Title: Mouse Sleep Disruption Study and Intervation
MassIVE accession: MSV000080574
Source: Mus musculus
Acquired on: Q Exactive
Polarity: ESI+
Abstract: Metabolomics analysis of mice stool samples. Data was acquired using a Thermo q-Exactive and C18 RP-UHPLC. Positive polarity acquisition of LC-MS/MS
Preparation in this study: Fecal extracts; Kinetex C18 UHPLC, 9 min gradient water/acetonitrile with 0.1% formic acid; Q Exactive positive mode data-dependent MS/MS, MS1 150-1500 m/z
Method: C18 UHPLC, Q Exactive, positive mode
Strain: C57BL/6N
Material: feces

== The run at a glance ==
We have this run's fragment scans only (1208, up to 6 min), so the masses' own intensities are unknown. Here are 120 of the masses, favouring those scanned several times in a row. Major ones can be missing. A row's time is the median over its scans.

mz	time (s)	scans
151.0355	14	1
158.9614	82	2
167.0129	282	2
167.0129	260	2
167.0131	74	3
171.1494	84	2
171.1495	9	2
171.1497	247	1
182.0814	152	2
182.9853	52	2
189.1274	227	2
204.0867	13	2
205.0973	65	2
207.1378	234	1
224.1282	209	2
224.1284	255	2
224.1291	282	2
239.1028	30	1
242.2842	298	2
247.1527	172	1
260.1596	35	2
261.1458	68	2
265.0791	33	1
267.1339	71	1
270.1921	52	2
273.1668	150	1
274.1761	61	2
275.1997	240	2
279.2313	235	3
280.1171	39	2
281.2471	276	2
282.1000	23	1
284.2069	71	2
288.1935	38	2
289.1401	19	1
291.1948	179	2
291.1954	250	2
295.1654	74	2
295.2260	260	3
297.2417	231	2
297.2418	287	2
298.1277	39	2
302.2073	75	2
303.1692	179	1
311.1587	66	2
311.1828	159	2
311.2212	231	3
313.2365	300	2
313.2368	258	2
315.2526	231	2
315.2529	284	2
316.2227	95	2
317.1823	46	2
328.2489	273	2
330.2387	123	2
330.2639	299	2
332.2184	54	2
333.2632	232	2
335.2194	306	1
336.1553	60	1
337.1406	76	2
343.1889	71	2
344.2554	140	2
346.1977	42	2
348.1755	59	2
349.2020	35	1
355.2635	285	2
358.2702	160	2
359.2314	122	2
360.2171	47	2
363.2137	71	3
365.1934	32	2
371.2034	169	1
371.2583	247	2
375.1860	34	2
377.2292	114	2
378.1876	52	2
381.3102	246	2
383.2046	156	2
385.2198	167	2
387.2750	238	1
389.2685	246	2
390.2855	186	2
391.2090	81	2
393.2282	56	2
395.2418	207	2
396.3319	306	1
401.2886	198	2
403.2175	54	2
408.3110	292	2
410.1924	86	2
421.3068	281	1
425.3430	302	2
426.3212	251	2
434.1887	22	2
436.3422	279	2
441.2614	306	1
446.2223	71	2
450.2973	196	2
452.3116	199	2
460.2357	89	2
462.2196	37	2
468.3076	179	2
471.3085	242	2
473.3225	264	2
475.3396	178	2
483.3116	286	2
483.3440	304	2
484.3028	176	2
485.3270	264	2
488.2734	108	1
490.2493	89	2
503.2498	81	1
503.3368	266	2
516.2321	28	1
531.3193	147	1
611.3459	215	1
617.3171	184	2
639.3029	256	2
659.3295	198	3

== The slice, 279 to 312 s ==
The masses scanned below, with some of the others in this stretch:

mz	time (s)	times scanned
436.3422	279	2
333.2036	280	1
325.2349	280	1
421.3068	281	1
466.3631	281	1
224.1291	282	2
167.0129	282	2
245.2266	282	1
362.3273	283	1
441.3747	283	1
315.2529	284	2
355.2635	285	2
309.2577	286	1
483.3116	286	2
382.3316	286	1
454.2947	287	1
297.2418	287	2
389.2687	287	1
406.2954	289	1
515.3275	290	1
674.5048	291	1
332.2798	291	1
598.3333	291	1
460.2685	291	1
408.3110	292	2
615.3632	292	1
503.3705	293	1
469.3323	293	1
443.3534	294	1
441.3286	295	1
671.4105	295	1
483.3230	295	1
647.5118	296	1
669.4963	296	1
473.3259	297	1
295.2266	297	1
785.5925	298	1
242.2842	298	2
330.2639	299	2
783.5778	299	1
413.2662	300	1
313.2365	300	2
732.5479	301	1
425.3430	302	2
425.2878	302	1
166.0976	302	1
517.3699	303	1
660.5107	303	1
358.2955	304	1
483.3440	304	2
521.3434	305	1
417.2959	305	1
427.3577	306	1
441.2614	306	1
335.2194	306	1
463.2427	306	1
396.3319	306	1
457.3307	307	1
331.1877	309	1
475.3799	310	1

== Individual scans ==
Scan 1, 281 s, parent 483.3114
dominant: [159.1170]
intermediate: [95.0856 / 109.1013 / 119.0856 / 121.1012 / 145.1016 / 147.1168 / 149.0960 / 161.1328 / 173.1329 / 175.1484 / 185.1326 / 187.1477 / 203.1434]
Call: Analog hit: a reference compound | CC1(C(=O)O)CCC2(C)CCC3(C)C(=C2C1)CC(=O)C1C2(C)CCC(=O)C(C)(C)C2CCC13C | [M+H]+ | delta +13.9793 | +O -H2. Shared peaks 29, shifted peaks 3. So [M+H]+ of C30H42O5. Treat the relationship as a lead only.
Fragment ions: 95.0856 C7H11+ | 109.1013 C8H13+ | 119.0856 C9H11+ | 121.1012 C9H13+ | 145.1016 C11H13+ | 147.1168 C11H15+ | 149.0960 C10H13O+ | 159.1170 C12H15+ | 161.1328 C12H17+ | 173.1329 C13H17+ | 175.1484 C13H19+ | 187.1477 C14H19+ | 203.1434 C14H19O+

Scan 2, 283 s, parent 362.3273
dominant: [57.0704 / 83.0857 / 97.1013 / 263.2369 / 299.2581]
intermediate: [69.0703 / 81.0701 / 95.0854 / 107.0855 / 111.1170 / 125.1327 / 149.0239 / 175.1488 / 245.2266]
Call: Ion C20H44NO4+, likely [M+NH4]+ of C20H40O4; structure open. Confidence 0.94. Likely class: Fatty Acyls.
Fragment ions: 57.0704 C4H9+ | 69.0703 C5H9+ | 81.0701 C6H9+ | 83.0857 C6H11+ | 95.0854 C7H11+ | 97.1013 C7H13+ | 107.0855 C8H11+ | 111.1170 C8H15+ | 125.1327 C9H17+ | 175.1488 C13H19+ | 245.2266 C18H29+ | 263.2369 C18H31O+ | 299.2581 C18H35O3+

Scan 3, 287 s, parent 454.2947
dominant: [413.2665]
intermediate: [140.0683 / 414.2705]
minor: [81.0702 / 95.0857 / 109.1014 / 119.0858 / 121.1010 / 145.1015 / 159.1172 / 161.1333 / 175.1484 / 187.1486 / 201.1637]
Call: Low-mass fragments fit 161.1333 C12H17+, 121.1010 C9H13+, 119.0858 C9H11+, 109.1014 C8H13+, 95.0857 C7H11+, 81.0702 C6H9+. Candidate ion formulas, none certain: C21H45NO7P+, score 0.08.

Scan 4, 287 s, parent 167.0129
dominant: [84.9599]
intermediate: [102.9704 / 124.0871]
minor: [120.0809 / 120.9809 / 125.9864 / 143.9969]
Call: Probably not a sample metabolite as such: calcium adduct ion, CaC5H7N2O2+. Confidence 0.89.

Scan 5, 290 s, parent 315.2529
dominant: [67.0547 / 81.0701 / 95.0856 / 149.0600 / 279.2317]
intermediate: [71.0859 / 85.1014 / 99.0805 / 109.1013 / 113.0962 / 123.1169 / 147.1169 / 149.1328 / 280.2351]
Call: Ion C18H35O4+, likely [M+H]+ of C18H34O4; structure open. Confidence 0.93. Likely class: Fatty Acyls.
Fragment ions: 67.0547 C5H7+ | 71.0859 C5H11+ | 81.0701 C6H9+ | 85.1014 C6H13+ | 95.0856 C7H11+ | 99.0805 C6H11O+ | 109.1013 C8H13+ | 113.0962 C7H13O+ | 123.1169 C9H15+ | 147.1169 C11H15+ | 149.1328 C11H17+ | 279.2317 C18H31O2+ (2 H2O lost)

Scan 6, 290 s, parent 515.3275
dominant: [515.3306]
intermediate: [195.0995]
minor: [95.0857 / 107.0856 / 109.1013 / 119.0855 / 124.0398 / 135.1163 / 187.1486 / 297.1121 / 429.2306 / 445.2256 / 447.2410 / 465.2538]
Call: Low-mass fragments fit 135.1163 C10H15+, 124.0398 C6H6NO2+, 119.0855 C9H11+, 109.1013 C8H13+, 107.0856 C8H11+, 95.0857 C7H11+.

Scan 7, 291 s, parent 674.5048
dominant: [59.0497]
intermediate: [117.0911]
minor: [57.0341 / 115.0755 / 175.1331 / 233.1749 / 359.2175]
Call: Likely PPG (11), CC(O)COC(C)COC(C)COC(C)COC(C)COC(C)COC(C)COC(C)COC(C)COC(C)COC(C)CO (C33H68O12, [M+NH4]+). Confidence 0.84. Likely class: Organooxygen compounds.
Candidates for C33H68O12 [M+NH4]+, with the chance of each: PPG (11), CC(O)COC(C)COC(C)COC(C)COC(C)COC(C)COC(C)COC(C)COC(C)COC(C)COC(C)CO (0.84) | not listed (0.16)
Fragment ions: 57.0341 C3H5O+ | 59.0497 C3H7O+ | 115.0755 C6H11O2+ | 117.0911 C6H13O2+ | 175.1331 C9H19O3+ | 233.1749 C12H25O4+

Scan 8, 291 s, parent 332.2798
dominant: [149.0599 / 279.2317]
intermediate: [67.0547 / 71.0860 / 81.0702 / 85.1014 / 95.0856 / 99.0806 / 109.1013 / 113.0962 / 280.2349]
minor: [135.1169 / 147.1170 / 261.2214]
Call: Ion C18H38NO4+, likely [M+NH4]+ of C18H34O4; structure open. Confidence 0.96.
Fragment ions: 67.0547 C5H7+ | 71.0860 C5H11+ | 81.0702 C6H9+ | 85.1014 C6H13+ | 95.0856 C7H11+ | 99.0806 C6H11O+ | 109.1013 C8H13+ | 113.0962 C7H13O+ | 135.1169 C10H15+ | 147.1170 C11H15+ | 261.2214 C18H29O+ | 279.2317 C18H31O2+ (2 H2O + NH3 lost)

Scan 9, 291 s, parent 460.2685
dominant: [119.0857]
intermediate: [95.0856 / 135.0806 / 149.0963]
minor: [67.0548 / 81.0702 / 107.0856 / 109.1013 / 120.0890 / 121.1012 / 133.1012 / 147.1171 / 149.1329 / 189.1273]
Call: Ion C26H38NO6+, likely [M+NH4]+ of C26H34O6; structure open. Confidence 0.71.
Fragment ions: 67.0548 C5H7+ | 81.0702 C6H9+ | 95.0856 C7H11+ | 107.0856 C8H11+ | 109.1013 C8H13+ | 119.0857 C9H11+ | 121.1012 C9H13+ | 133.1012 C10H13+ | 135.0806 C9H11O+ | 147.1171 C11H15+ | 149.0963 C10H13O+ | 149.1329 C11H17+ | 189.1273 C13H17O+

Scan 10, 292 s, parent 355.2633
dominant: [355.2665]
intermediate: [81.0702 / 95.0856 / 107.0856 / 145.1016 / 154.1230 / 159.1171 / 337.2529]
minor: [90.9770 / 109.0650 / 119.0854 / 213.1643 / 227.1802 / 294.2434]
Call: Precursor loses H2O to 337.2529. Low-mass fragments fit 159.1171 C12H15+, 154.1230 C9H16NO+, 145.1016 C11H13+, 119.0854 C9H11+, 109.0650 C7H9O+, 107.0856 C8H11+, 95.0856 C7H11+, 81.0702 C6H9+.

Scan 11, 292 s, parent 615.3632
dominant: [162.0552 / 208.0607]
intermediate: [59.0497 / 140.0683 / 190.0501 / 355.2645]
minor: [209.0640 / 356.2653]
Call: Tentative composition C34H51N2O8+. Confidence 0.65.
Fragment ions: 59.0497 C3H7O+ | 162.0552 C9H8NO2+ | 190.0501 C10H8NO3+ | 208.0607 C10H10NO4+ | 355.2645 C24H35O2+

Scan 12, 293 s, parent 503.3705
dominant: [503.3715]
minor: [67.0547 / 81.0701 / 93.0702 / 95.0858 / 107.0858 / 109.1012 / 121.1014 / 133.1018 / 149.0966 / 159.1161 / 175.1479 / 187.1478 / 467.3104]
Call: Tentative composition C31H51O5+. A better scan would help confirm this. Confidence 0.89.
Fragment ions: 67.0547 C5H7+ | 81.0701 C6H9+ | 93.0702 C7H9+ | 95.0858 C7H11+ | 107.0858 C8H11+ | 109.1012 C8H13+ | 121.1014 C9H13+ | 133.1018 C10H13+ | 149.0966 C10H13O+ | 159.1161 C12H15+ | 175.1479 C13H19+ | 187.1478 C14H19+ | 503.3715 precursor

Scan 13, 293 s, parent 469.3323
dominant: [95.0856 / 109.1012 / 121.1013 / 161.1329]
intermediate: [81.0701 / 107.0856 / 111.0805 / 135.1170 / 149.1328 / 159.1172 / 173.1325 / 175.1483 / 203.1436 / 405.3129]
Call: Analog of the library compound (CC(=CCCC(C)C1CCC2(C)C3=CCC4C(C)(C)C(=O)CCC4(C)C3CCC12C)C(=O)O); mass difference +13.9793, +O -H2. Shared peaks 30, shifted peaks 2. Formula C30H44O4, [M+H]+. Reads as CH2 oxidized to a carbonyl. The formula is firmer than the structure.
Fragment ions: 81.0701 C6H9+ | 95.0856 C7H11+ | 107.0856 C8H11+ | 109.1012 C8H13+ | 111.0805 C7H11O+ | 121.1013 C9H13+ | 135.1170 C10H15+ | 149.1328 C11H17+ | 159.1172 C12H15+ | 161.1329 C12H17+ | 173.1325 C13H17+ | 175.1483 C13H19+ | 203.1436 C14H19O+

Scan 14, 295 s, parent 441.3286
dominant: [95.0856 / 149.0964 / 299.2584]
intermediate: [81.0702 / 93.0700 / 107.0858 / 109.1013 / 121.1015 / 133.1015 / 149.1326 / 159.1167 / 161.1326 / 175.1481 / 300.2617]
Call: Low-mass fragments fit 161.1326 C12H17+, 159.1167 C12H15+, 149.1326 C11H17+, 149.0964 C10H13O+, 133.1015 C10H13+, 121.1015 C9H13+, 109.1013 C8H13+, 107.0858 C8H11+, 95.0856 C7H11+, 93.0700 C7H9+, 81.0702 C6H9+.

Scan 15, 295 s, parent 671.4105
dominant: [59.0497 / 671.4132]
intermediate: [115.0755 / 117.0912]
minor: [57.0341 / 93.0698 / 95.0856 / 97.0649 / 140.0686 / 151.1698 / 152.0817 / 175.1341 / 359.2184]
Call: Tentative composition C37H60NaO9+. Another ion of the same compound would help confirm this. Confidence 0.71.
Fragment ions: 57.0341 C3H5O+ | 59.0497 C3H7O+ | 93.0698 C7H9+ | 95.0856 C7H11+ | 97.0649 C6H9O+ | 115.0755 C6H11O2+ | 117.0912 C6H13O2+ | 359.2184 C20H32NaO4+ | 671.4132 precursor

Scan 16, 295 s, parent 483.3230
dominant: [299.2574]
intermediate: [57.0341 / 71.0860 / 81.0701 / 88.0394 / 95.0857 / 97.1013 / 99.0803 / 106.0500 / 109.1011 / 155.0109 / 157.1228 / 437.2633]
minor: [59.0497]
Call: Low-mass fragments fit 157.1228 C9H17O2+, 109.1011 C8H13+, 106.0500 C3H8NO3+, 97.1013 C7H13+, 95.0857 C7H11+, 88.0394 C3H6NO2+, 81.0701 C6H9+, 71.0860 C5H11+, 59.0497 C3H7O+, 57.0341 C3H5O+. Candidate ion formulas, none certain: C29H43N2O4+, score 0.18.

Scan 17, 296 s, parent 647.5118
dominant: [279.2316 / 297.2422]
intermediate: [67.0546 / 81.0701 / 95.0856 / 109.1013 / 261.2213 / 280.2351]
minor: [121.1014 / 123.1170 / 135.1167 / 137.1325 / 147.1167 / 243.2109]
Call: Tentative composition C36H71O9+. Another ion of the same compound would help confirm this. Confidence 0.56.
Fragment ions: 67.0546 C5H7+ | 81.0701 C6H9+ | 95.0856 C7H11+ | 109.1013 C8H13+ | 121.1014 C9H13+ | 123.1170 C9H15+ | 135.1167 C10H15+ | 137.1325 C10H17+ | 147.1167 C11H15+ | 243.2109 C18H27+ | 261.2213 C18H29O+ | 279.2316 C18H31O2+ | 297.2422 C18H33O3+

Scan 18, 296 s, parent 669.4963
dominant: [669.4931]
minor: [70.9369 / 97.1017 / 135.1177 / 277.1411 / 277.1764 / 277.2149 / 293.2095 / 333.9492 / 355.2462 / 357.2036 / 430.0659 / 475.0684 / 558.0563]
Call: Low-mass fragments fit 135.1177 C10H15+, 97.1017 C7H13+.

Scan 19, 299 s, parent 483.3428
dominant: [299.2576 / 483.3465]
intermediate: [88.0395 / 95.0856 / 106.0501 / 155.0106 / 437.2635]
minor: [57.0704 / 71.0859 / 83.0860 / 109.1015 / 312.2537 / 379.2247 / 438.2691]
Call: Low-mass fragments fit 109.1015 C8H13+, 106.0501 C3H8NO3+, 95.0856 C7H11+, 88.0395 C3H6NO2+, 83.0860 C6H11+, 71.0859 C5H11+, 57.0704 C4H9+.

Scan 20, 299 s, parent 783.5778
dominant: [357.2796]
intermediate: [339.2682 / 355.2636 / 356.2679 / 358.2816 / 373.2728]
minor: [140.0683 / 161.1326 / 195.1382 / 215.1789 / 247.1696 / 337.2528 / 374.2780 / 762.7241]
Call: [M+H]+ of C48H78O8; a weak lead is CC(CCC(=O)O)C1CCC2C3C(O)CC4CC(OC(=O)CCC(C)C5CCC6C7C(O)CC8CC(O)CCC8(C)C7CC(O)C56C)CCC4(C)C3CCC12C or something close to it. Confidence 0.51.
Candidates for C48H78O8 [M+H]+, with the chance of each: CC(CCC(=O)O)C1CCC2C3C(O)CC4CC(OC(=O)CCC(C)C5CCC6C7C(O)CC8CC(O)CCC8(C)C7CC(O)C56C)CCC4(C)C3CCC12C (0.38) | CC(CCC(=O)OC1CCC2(C)C(C1)CC(O)C1C2CC(O)C2(C)C(C(C)CCC(=O)O)CCC12)C1CCC2C3CCC4CC(O)CCC4(C)C3CC(O)C12C (0.10) | CC(CCC(=O)OC1CCC2(C)C(C1)CC(O)C1C2CC(O)C2(C)C(C(C)CCC(=O)O)CCC12)C1CCC2C3C(O)CC4CC(O)CCC4(C)C3CCC12C (0.07) | not listed (0.45)
Fragment ions: 161.1326 C12H17+ | 195.1382 C12H19O2+ | 215.1789 C16H23+ | 247.1696 C16H23O2+ | 337.2528 C24H33O+ | 339.2682 C24H35O+ | 355.2636 C24H35O2+ | 357.2796 C24H37O2+ | 373.2728 C24H37O3+

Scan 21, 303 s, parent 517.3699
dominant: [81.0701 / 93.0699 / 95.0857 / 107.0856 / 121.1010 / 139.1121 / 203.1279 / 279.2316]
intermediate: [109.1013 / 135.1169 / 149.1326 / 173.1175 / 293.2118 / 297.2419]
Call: Ion C28H53O8+, likely [M+H]+ of C28H52O8; structure open. Confidence 0.95. Likely class: Fatty Acyls.
Fragment ions: 81.0701 C6H9+ | 93.0699 C7H9+ | 95.0857 C7H11+ | 107.0856 C8H11+ | 109.1013 C8H13+ | 121.1010 C9H13+ | 135.1169 C10H15+ | 139.1121 C9H15O+ | 149.1326 C11H17+ | 173.1175 C9H17O3+ | 203.1279 C10H19O4+ | 279.2316 C18H31O2+ | 297.2419 C18H33O3+

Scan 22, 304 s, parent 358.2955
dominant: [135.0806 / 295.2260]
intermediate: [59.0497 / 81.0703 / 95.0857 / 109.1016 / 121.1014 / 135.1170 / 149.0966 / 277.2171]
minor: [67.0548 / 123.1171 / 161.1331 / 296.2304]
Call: Tentative composition C20H40NO4+. Confidence 0.72.
Fragment ions: 59.0497 C3H7O+ | 67.0548 C5H7+ | 81.0703 C6H9+ | 95.0857 C7H11+ | 109.1016 C8H13+ | 121.1014 C9H13+ | 123.1171 C9H15+ | 135.0806 C9H11O+ | 135.1170 C10H15+ | 149.0966 C10H13O+ | 161.1331 C12H17+ | 277.2171 C18H29O2+ | 295.2260 C18H31O3+

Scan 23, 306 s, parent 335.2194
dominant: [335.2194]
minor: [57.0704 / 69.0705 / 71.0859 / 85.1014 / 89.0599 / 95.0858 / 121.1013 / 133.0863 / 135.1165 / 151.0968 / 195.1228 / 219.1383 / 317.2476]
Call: Level 3: related to the [M+Na]+ ion of 3-hydroxytridecanoyl valine, CCCCCCCCCCC(O)CC(=O)NC(C(=O)O)C(C)C, with -H3N (-17.0265 Da). 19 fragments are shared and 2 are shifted. Ion formula C18H32NaO4+. The formula is firmer than the structure.
Fragment ions: 57.0704 C4H9+ | 69.0705 C5H9+ | 71.0859 C5H11+ | 85.1014 C6H13+ | 95.0858 C7H11+ | 121.1013 C9H13+ | 135.1165 C10H15+ | 151.0968 C6H15O4+ | 335.2194 precursor

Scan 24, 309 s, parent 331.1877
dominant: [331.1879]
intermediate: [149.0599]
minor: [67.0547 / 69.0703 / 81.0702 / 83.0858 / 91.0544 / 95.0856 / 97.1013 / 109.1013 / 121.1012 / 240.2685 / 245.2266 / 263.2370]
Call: Ion C18H28NaO4+, likely [M+Na]+ of C18H28O4; structure open. Confidence 0.80.
Fragment ions: 67.0547 C5H7+ | 69.0703 C5H9+ | 81.0702 C6H9+ | 83.0858 C6H11+ | 91.0544 C7H7+ | 95.0856 C7H11+ | 97.1013 C7H13+ | 109.1013 C8H13+ | 121.1012 C9H13+ | 149.0599 C9H9O2+ | 331.1879 precursor

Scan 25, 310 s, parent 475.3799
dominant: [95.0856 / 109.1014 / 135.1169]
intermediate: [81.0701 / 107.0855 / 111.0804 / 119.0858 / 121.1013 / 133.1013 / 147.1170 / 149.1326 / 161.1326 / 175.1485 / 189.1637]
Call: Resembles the [M+H]+ spectrum of Soyaspongenol C (CC1(C)C=CC2(C)CCC3(C)C(=CCC4C5(C)CCC(O)C(C)(CO)C5CCC43C)C2C1, m/z 441.3727); the precursor differs by +H2O2. 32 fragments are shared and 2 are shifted. So [M+H]+ of C30H50O4. Likely change: two hydroxyls across a double bond. The scaffold is a hypothesis.
Fragment ions: 81.0701 C6H9+ | 95.0856 C7H11+ | 107.0855 C8H11+ | 109.1014 C8H13+ | 111.0804 C7H11O+ | 119.0858 C9H11+ | 121.1013 C9H13+ | 133.1013 C10H13+ | 135.1169 C10H15+ | 147.1170 C11H15+ | 149.1326 C11H17+ | 161.1326 C12H17+ | 175.1485 C13H19+ | 189.1637 C14H21+

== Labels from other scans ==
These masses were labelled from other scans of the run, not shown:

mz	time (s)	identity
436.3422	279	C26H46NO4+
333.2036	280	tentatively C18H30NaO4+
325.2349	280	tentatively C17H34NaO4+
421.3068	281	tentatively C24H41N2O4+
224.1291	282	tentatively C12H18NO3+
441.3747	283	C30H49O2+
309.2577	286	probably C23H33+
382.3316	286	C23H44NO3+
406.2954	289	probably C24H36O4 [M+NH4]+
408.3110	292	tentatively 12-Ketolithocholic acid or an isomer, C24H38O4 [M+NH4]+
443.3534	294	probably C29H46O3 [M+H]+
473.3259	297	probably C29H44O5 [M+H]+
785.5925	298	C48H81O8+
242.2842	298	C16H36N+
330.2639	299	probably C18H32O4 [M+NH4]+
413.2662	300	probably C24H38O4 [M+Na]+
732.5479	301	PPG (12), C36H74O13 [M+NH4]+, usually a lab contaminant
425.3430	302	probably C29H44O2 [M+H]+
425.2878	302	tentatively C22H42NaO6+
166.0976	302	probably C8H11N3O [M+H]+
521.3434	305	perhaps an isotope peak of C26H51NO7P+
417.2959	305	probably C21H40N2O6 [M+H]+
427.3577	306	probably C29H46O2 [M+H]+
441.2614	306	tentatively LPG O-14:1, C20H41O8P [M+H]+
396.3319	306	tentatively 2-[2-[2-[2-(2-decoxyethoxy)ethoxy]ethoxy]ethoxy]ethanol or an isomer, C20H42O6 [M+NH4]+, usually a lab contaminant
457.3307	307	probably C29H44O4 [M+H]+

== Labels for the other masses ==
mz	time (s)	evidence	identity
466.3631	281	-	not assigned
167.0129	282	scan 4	probably a calcium adduct ion
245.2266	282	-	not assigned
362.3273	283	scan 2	probably C20H40O4 [M+NH4]+
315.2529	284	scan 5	probably C18H34O4 [M+H]+
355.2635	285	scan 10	not assigned
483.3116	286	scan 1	probably C30H42O5 [M+H]+
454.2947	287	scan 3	not assigned
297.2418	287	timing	probably [M+H-H2O]+ of the molecule that gives 315.2529 (C18H34O4)
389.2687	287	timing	probably [M+H]+ of the molecule that gives 406.2954 (C24H36O4)
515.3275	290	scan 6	not assigned
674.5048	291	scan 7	likely PPG (11), C33H68O12 [M+NH4]+, usually a lab contaminant
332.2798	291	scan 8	probably C18H34O4 [M+NH4]+
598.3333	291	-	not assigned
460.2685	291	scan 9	probably C26H34O6 [M+NH4]+
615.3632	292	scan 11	tentatively C34H51N2O8+
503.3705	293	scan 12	tentatively C31H51O5+
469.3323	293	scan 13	probably C30H44O4 [M+H]+
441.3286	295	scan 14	not assigned
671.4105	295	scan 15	tentatively C37H60NaO9+
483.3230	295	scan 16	not assigned
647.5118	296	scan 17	tentatively C36H71O9+
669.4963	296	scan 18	not assigned
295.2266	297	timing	probably [M+H-H2O]+ of the molecule that gives 330.2639 (C18H32O4)
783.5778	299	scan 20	tentatively CC(CCC(=O)O)C1CCC2C3C(O)CC4CC(OC(=O)CCC(C)C5CCC6C7C(O)CC8CC(O)CCC8(C)C7CC(O)C56C)CCC4(C)C3CCC12C or an isomer, C48H78O8 [M+H]+
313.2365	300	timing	probably [M+H]+ of the molecule that gives 330.2639 (C18H32O4)
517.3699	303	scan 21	probably C28H52O8 [M+H]+
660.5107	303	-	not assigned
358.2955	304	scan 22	tentatively C20H40NO4+
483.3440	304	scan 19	not assigned
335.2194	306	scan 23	C18H32NaO4+
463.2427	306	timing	probably [M+Na]+ of the molecule that gives 441.2614 (tentatively LPG O-14:1)
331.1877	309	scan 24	probably C18H28O4 [M+Na]+
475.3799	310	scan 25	probably C30H50O4 [M+H]+

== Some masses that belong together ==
- At 284 s, 2 masses probably come from one molecule, C18H34O4: 315.2529 [M+H]+ and 297.2418 [M+H-H2O]+.
- At 289 s, 2 masses probably come from one molecule, C24H36O4: 406.2954 [M+NH4]+ and 389.2687 [M+H]+.
- At 299 s, 3 masses probably come from one molecule, C18H32O4: 330.2639 [M+NH4]+, 313.2365 [M+H]+ and 295.2266 [M+H-H2O]+.
- At 306 s, 2 masses probably come from one molecule, tentatively LPG O-14:1 (C20H41O8P): 441.2614 [M+H]+ and 463.2427 [M+Na]+.